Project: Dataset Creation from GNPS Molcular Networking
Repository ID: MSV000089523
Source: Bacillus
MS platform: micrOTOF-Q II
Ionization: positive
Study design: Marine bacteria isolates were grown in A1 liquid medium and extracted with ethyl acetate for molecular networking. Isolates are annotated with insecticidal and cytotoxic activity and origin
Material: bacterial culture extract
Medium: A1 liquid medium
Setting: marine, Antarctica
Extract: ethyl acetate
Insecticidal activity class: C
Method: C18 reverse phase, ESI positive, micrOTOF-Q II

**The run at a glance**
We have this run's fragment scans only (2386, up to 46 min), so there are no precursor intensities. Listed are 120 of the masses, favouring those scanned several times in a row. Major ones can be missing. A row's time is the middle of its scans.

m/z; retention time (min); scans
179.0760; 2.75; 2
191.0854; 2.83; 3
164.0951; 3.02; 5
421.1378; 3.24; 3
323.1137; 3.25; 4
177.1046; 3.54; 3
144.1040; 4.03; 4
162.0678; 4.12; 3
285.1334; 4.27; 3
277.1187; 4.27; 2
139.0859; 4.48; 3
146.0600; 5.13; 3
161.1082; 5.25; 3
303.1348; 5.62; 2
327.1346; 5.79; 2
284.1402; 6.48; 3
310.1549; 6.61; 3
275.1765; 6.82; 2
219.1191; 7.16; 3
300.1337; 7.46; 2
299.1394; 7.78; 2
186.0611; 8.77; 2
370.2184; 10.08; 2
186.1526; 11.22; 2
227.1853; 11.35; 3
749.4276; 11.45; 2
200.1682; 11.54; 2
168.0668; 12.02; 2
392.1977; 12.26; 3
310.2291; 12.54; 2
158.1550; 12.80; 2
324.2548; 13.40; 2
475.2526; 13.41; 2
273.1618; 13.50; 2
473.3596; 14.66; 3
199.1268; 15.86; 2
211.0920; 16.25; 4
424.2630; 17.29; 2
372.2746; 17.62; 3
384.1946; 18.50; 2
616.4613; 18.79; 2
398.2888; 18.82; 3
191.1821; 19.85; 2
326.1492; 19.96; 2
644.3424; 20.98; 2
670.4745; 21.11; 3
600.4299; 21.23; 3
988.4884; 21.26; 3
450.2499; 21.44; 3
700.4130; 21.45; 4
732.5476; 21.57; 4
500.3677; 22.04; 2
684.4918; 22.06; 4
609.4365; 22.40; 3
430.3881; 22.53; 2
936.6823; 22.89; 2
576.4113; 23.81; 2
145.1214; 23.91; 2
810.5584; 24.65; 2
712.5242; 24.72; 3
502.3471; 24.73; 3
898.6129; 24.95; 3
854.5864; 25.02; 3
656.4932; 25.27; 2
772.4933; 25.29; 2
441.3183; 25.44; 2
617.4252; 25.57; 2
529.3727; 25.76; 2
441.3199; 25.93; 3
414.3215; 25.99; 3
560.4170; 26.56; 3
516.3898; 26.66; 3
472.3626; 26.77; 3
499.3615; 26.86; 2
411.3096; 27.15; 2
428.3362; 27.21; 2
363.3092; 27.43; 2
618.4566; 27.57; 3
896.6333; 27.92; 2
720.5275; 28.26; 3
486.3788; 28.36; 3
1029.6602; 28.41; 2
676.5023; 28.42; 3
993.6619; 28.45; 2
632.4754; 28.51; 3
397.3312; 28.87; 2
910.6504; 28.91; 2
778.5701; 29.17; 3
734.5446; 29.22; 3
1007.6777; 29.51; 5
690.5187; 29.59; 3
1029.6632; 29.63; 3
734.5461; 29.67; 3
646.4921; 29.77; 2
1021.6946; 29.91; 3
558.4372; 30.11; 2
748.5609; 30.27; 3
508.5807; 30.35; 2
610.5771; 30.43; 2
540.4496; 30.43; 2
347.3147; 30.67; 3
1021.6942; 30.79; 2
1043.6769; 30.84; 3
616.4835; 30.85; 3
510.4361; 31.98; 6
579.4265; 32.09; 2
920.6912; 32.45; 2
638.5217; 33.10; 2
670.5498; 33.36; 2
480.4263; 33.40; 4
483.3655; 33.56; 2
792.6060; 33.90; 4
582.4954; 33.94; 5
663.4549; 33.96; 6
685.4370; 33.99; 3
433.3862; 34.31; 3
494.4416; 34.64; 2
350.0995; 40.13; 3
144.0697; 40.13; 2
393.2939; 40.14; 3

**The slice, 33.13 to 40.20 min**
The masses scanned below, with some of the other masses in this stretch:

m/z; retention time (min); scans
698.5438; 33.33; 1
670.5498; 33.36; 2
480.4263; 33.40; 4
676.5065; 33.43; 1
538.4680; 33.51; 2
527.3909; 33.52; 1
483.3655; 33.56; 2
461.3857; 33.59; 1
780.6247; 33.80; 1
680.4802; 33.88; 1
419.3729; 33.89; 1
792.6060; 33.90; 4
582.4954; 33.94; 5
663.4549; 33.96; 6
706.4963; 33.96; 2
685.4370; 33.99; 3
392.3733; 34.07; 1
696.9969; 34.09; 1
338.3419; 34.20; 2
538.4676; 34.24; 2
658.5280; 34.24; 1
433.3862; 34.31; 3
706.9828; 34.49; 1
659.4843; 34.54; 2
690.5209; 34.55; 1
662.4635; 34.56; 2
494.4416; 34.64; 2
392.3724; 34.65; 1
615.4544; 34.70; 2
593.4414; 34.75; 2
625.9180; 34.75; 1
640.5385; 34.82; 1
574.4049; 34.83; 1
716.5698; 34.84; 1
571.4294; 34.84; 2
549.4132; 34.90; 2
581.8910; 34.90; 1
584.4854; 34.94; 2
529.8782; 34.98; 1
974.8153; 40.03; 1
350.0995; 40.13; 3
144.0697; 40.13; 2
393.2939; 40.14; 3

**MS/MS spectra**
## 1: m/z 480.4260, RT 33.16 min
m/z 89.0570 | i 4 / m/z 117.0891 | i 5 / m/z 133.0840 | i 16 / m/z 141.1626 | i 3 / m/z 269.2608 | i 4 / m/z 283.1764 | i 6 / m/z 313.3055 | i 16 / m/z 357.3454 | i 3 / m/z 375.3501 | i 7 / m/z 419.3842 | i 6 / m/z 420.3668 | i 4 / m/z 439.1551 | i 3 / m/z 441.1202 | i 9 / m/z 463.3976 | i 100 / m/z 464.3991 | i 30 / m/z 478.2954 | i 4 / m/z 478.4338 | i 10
[M+NH4]+ of C26H54O6; a weak lead is 2-[2-[2-[2-(2-hexadecoxyethoxy)ethoxy]ethoxy]ethoxy]ethanol, CCCCCCCCCCCCCCCCOCCOCCOCCOCCOCCO or something close to it. Estimated probability 0.50.
Annotated peaks: 463.3976 = C26H55O6+ loss of NH3; 117.0891 = C6H13O2+

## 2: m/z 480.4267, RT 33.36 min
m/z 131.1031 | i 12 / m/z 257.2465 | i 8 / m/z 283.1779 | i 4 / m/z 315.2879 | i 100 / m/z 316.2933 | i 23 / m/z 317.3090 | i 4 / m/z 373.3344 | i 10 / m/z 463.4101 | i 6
Tentative composition C26H58NO6+. Some main peaks are unassigned, so the spectrum may be mixed.

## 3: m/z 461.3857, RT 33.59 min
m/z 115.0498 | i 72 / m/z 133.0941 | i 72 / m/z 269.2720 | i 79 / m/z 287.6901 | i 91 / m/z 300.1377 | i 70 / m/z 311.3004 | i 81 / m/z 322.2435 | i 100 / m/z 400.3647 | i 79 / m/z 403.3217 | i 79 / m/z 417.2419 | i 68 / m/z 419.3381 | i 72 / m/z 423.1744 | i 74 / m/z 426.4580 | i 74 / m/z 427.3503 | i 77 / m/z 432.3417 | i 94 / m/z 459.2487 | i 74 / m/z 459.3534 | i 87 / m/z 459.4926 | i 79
Tentative composition C26H53O6+. This ion alone may not settle the call. Some main peaks are unassigned, so the spectrum may be mixed.

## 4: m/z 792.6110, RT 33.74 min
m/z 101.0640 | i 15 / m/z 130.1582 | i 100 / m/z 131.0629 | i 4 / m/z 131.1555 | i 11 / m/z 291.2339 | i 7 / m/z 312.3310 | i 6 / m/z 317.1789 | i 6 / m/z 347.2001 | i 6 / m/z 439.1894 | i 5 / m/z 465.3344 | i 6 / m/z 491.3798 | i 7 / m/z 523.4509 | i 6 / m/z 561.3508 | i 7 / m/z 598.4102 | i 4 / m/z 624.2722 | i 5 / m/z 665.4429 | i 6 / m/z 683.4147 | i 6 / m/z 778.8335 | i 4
Fragments with one fitting formula: 131.1555 C7H19N2+, 130.1582 C8H20N+.

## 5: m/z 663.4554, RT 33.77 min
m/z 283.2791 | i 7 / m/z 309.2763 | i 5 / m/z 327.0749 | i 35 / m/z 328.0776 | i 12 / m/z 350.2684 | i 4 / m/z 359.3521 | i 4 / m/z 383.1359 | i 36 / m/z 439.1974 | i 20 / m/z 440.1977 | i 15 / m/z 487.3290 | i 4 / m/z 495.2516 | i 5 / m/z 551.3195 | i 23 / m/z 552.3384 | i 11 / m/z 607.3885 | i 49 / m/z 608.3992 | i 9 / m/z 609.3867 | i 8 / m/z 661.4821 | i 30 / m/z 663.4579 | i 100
[M+H]+ of C42H63O4P; a weak lead is Tris(2,4-di-tert-butylphenyl)phosphate, CC(C)(C)c1ccc(OP(=O)(Oc2ccc(C(C)(C)C)cc2C(C)(C)C)Oc2ccc(C(C)(C)C)cc2C(C)(C)C)c(C(C)(C)C)c1 or something close to it. Estimated probability 0.58.
Chance of each structure for C42H63O4P [M+H]+: Tris(2,4-di-tert-butylphenyl)phosphate, CC(C)(C)c1ccc(OP(=O)(Oc2ccc(C(C)(C)C)cc2C(C)(C)C)Oc2ccc(C(C)(C)C)cc2C(C)(C)C)c(C(C)(C)C)c1 (43%); none of these (57%)
Annotated peaks: 663.4579 = C42H64O4P+ precursor; 607.3885 = C38H56O4P+ loss of C4H8; 551.3195 = C34H48O4P+; 487.3290 = C30H48O3P+; 439.1974 = C26H32O4P+; 383.1359 = C22H24O4P+; 327.0749 = C18H16O4P+

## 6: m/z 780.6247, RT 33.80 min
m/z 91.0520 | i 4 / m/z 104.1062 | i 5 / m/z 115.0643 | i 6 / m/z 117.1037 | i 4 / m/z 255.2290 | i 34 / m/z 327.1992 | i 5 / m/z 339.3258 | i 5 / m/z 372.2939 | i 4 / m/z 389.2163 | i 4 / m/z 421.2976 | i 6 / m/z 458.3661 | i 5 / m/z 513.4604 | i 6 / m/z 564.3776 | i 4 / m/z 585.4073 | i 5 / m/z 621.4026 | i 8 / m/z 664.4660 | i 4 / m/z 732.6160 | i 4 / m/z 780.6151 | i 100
Losses from the precursor: CH4S to 732.6160. Fragments with one fitting formula: 104.1062 C5H14NO+. Possible markers: 104.1062 (choline).

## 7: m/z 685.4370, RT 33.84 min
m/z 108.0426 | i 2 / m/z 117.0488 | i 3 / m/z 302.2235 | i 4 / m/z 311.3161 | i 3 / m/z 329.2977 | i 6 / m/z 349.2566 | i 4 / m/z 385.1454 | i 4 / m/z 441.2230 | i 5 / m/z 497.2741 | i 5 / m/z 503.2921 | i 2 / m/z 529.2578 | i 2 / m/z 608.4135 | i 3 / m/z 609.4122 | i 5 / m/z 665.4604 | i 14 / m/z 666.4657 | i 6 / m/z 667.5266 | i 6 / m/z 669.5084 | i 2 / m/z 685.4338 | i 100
Appears at about the same time as scan 5, and the two masses fit one molecule, C42H63O4P, as [M+H]+ there and [M+Na]+ here. That would make the ion C42H63NaO4P+.

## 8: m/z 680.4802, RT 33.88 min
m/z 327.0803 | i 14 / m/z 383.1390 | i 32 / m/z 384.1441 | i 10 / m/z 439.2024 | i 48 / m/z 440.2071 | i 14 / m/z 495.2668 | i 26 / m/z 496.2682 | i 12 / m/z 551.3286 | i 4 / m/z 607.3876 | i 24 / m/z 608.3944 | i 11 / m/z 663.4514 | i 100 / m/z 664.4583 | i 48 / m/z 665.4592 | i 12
Comes out with scan 5, and together they fit one molecule, C42H63O4P, as [M+H]+ there and [M+NH4]+ here. Likely Tris(2,4-di-tert-butylphenyl)phosphate, CC(C)(C)c1ccc(OP(=O)(Oc2ccc(C(C)(C)C)cc2C(C)(C)C)Oc2ccc(C(C)(C)C)cc2C(C)(C)C)c(C(C)(C)C)c1 (C42H63O4P, [M+NH4]+). Estimated probability 0.83.
Chance of each structure for C42H63O4P [M+NH4]+: Tris(2,4-di-tert-butylphenyl)phosphate, CC(C)(C)c1ccc(OP(=O)(Oc2ccc(C(C)(C)C)cc2C(C)(C)C)Oc2ccc(C(C)(C)C)cc2C(C)(C)C)c(C(C)(C)C)c1 (83%); none of these (17%)
Annotated peaks: 663.4514 = C42H64O4P+ loss of NH3; 607.3876 = C38H56O4P+ loss of C4H11N; 551.3286 = C34H48O4P+; 495.2668 = C30H40O4P+; 439.2024 = C26H32O4P+; 383.1390 = C22H24O4P+

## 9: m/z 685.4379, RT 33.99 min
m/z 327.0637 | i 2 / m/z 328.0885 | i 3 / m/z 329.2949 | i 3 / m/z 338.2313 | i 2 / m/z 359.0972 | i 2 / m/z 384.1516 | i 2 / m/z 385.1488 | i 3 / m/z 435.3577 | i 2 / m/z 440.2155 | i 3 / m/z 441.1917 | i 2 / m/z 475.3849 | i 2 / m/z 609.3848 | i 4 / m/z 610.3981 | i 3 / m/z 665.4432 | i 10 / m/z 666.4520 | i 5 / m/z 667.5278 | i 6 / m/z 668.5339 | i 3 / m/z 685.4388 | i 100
This mass peaks at the same time as that of scan 5, and together they fit one molecule, C42H63O4P, as [M+H]+ there and [M+Na]+ here. So this ion is probably C42H63NaO4P+.

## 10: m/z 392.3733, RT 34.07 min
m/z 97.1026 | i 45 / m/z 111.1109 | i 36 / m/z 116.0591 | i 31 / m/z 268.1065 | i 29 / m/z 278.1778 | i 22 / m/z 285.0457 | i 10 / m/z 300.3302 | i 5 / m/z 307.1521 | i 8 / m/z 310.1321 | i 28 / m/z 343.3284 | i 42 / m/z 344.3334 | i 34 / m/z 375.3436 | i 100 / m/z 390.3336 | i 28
Losses from the precursor: NH3 to 375.3436. Fragments with one fitting formula: 97.1026 C7H13+.

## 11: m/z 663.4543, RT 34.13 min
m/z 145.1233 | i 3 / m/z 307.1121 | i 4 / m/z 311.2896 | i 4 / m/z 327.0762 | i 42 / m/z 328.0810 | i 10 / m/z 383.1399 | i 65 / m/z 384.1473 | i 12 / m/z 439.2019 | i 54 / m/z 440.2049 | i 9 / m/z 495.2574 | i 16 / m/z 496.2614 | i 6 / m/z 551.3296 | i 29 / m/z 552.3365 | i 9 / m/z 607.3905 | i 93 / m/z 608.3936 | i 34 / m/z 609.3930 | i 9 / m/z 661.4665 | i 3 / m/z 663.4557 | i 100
This mass peaks at the same time as that of scan 8, and the two masses fit one molecule, C42H63O4P, as [M+NH4]+ there and [M+H]+ here. Likely Tris(2,4-di-tert-butylphenyl)phosphate, CC(C)(C)c1ccc(OP(=O)(Oc2ccc(C(C)(C)C)cc2C(C)(C)C)Oc2ccc(C(C)(C)C)cc2C(C)(C)C)c(C(C)(C)C)c1 (C42H63O4P, [M+H]+). Estimated probability 0.75. Likely class: Organic phosphoric acids and derivatives.
Chance of each structure for C42H63O4P [M+H]+: Tris(2,4-di-tert-butylphenyl)phosphate, CC(C)(C)c1ccc(OP(=O)(Oc2ccc(C(C)(C)C)cc2C(C)(C)C)Oc2ccc(C(C)(C)C)cc2C(C)(C)C)c(C(C)(C)C)c1 (75%); none of these (25%)
Annotated peaks: 663.4557 = C42H64O4P+ precursor; 607.3905 = C38H56O4P+ loss of C4H8; 551.3296 = C34H48O4P+; 439.2019 = C26H32O4P+; 383.1399 = C22H24O4P+

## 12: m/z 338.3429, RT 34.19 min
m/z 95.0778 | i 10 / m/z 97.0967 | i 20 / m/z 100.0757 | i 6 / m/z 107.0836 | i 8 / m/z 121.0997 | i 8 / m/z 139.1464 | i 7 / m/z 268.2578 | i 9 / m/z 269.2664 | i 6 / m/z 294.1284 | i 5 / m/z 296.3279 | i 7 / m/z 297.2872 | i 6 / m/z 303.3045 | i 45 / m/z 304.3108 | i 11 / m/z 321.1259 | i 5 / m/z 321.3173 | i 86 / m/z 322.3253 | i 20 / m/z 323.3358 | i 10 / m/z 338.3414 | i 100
Tentative composition C22H44NO+. Estimated probability 0.87.
Annotated peaks: 338.3414 = C22H44NO+ precursor; 321.3173 = C22H41O+ loss of NH3; 303.3045 = C22H39+ loss of H2O + NH3; 296.3279 = C20H42N+ loss of C2H2O; 139.1464 = C10H19+; 121.0997 = C9H13+; 107.0836 = C8H11+; 100.0757 = C5H10NO+

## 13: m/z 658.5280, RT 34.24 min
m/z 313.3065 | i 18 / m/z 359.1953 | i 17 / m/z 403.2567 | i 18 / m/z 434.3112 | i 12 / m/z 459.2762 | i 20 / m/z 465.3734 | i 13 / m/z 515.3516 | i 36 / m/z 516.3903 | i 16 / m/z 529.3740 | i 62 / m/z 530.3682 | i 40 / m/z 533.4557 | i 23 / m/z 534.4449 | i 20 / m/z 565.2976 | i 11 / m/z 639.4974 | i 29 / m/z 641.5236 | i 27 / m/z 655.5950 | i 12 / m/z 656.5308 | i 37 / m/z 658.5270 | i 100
Not annotated.

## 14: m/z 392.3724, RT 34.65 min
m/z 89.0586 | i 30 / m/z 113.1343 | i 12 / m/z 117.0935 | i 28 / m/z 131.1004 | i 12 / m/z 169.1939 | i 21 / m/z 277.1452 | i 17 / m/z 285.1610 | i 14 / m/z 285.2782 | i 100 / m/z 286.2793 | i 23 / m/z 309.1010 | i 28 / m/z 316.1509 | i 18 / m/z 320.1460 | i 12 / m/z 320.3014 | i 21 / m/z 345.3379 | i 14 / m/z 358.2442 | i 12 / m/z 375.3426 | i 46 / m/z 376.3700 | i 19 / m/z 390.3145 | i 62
Losses from the precursor: NH3 to 375.3426. Fragments with one fitting formula: 169.1939 C12H25+, 89.0586 C4H9O2+. Possible markers: 89.0586 (polyethylene glycol unit).

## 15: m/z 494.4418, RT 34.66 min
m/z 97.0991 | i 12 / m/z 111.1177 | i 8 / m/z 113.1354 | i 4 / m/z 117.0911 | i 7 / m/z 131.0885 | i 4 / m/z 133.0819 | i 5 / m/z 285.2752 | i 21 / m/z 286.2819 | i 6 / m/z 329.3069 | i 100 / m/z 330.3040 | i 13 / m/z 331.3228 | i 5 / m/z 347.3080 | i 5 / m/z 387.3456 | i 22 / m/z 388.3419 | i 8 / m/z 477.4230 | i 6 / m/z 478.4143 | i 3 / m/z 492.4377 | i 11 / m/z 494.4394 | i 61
Fragments with one fitting formula: 111.1177 C8H15+, 97.0991 C7H13+.

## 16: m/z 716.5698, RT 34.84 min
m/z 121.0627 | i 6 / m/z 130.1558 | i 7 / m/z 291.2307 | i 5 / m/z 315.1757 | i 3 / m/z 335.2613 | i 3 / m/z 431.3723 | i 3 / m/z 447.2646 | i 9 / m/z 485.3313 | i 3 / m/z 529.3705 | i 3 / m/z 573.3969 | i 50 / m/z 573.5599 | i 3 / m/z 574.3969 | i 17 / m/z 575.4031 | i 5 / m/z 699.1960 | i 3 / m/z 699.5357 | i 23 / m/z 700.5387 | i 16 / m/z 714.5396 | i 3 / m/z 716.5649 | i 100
Losses from the precursor: NH3 to 699.5357. Ranked ion formulas (unconfirmed): C40H78NO9+, score 0.37.

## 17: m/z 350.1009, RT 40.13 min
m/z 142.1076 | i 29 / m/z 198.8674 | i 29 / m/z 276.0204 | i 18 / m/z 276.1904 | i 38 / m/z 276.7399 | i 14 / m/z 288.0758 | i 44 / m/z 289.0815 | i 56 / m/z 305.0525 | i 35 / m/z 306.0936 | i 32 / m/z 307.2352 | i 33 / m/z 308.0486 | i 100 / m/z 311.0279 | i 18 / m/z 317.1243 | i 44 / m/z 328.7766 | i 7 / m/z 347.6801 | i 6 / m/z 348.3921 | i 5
Ranked ion formulas (unconfirmed): C16H17FN3O3S+, score 0.90. Top candidate: [M+H]+ of C16H16FN3O3S. Under C16H17FN3O3S+: peaks explained: 308.0486 C13H11FN3O3S+, 289.0815 C15H14FN2OS+, 276.0204 C12H7FN3O2S+.

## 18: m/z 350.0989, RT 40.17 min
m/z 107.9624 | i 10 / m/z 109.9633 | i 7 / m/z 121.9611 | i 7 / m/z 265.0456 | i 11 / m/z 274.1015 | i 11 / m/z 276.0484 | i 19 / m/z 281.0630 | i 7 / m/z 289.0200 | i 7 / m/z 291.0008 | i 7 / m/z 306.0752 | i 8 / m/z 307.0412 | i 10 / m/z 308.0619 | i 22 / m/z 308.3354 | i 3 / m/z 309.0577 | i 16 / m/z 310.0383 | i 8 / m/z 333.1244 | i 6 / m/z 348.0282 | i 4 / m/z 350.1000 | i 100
Ranked ion formulas (unconfirmed): C15H16N3O7+, score 0.29; C16H20N3O2S2+, score 0.25.

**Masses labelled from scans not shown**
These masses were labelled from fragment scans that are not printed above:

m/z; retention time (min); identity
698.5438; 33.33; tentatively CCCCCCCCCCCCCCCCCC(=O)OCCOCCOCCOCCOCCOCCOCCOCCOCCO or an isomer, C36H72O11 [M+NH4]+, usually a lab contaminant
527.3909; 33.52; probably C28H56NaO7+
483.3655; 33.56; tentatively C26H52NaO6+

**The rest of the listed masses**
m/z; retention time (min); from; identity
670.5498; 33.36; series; likely an ethoxylated polymer, in a series 44.026 Da apart in neutral mass
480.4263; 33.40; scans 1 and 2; tentatively 2-[2-[2-[2-(2-hexadecoxyethoxy)ethoxy]ethoxy]ethoxy]ethanol or an isomer, C26H54O6 [M+NH4]+, usually a lab contaminant
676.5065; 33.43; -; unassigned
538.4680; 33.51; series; likely an ethoxylated polymer, in a series 44.026 Da apart in neutral mass
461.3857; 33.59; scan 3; tentatively C26H53O6+ (the spectrum may be mixed)
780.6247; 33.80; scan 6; unassigned
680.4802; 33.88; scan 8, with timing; probably [M+NH4]+ of the molecule that gives 663.4549 (likely Tris(2,4-di-tert-butylphenyl)phosphate), usually a lab contaminant
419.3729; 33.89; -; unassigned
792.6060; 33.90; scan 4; unassigned
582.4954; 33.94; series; likely an ethoxylated polymer, in a series 44.026 Da apart in neutral mass
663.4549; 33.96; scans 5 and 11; likely Tris(2,4-di-tert-butylphenyl)phosphate, C42H63O4P [M+H]+, usually a lab contaminant
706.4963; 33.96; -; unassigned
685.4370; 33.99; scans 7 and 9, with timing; probably [M+Na]+ of the molecule that gives 663.4549 (likely Tris(2,4-di-tert-butylphenyl)phosphate), usually a lab contaminant
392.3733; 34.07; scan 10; unassigned
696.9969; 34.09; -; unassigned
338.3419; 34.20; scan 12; tentatively C22H44NO+
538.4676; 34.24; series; likely an ethoxylated polymer, in a series 44.026 Da apart in neutral mass
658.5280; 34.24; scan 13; unassigned
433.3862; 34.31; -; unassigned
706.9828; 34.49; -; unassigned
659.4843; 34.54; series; likely an ethoxylated polymer, in a series 44.026 Da apart in neutral mass
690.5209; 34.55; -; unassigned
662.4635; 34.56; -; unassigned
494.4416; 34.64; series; likely an ethoxylated polymer, in a series 44.026 Da apart in neutral mass
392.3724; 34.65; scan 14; unassigned
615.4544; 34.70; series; likely an ethoxylated polymer, in a series 44.026 Da apart in neutral mass
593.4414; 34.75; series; likely an ethoxylated polymer, in a series 44.026 Da apart in neutral mass
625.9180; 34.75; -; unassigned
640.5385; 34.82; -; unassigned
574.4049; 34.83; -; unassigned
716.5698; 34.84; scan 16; unassigned
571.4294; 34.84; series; likely an ethoxylated polymer, in a series 44.026 Da apart in neutral mass
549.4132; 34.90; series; likely an ethoxylated polymer, in a series 44.026 Da apart in neutral mass
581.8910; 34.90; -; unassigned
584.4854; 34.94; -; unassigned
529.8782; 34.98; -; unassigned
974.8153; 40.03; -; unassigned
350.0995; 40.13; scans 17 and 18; unassigned
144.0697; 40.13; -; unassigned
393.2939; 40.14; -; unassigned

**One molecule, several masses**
- At 33.96 min, 3 masses probably come from one molecule, likely Tris(2,4-di-tert-butylphenyl)phosphate (C42H63O4P), usually a lab contaminant: 663.4549 [M+H]+, 685.4370 [M+Na]+ and 680.4802 [M+NH4]+.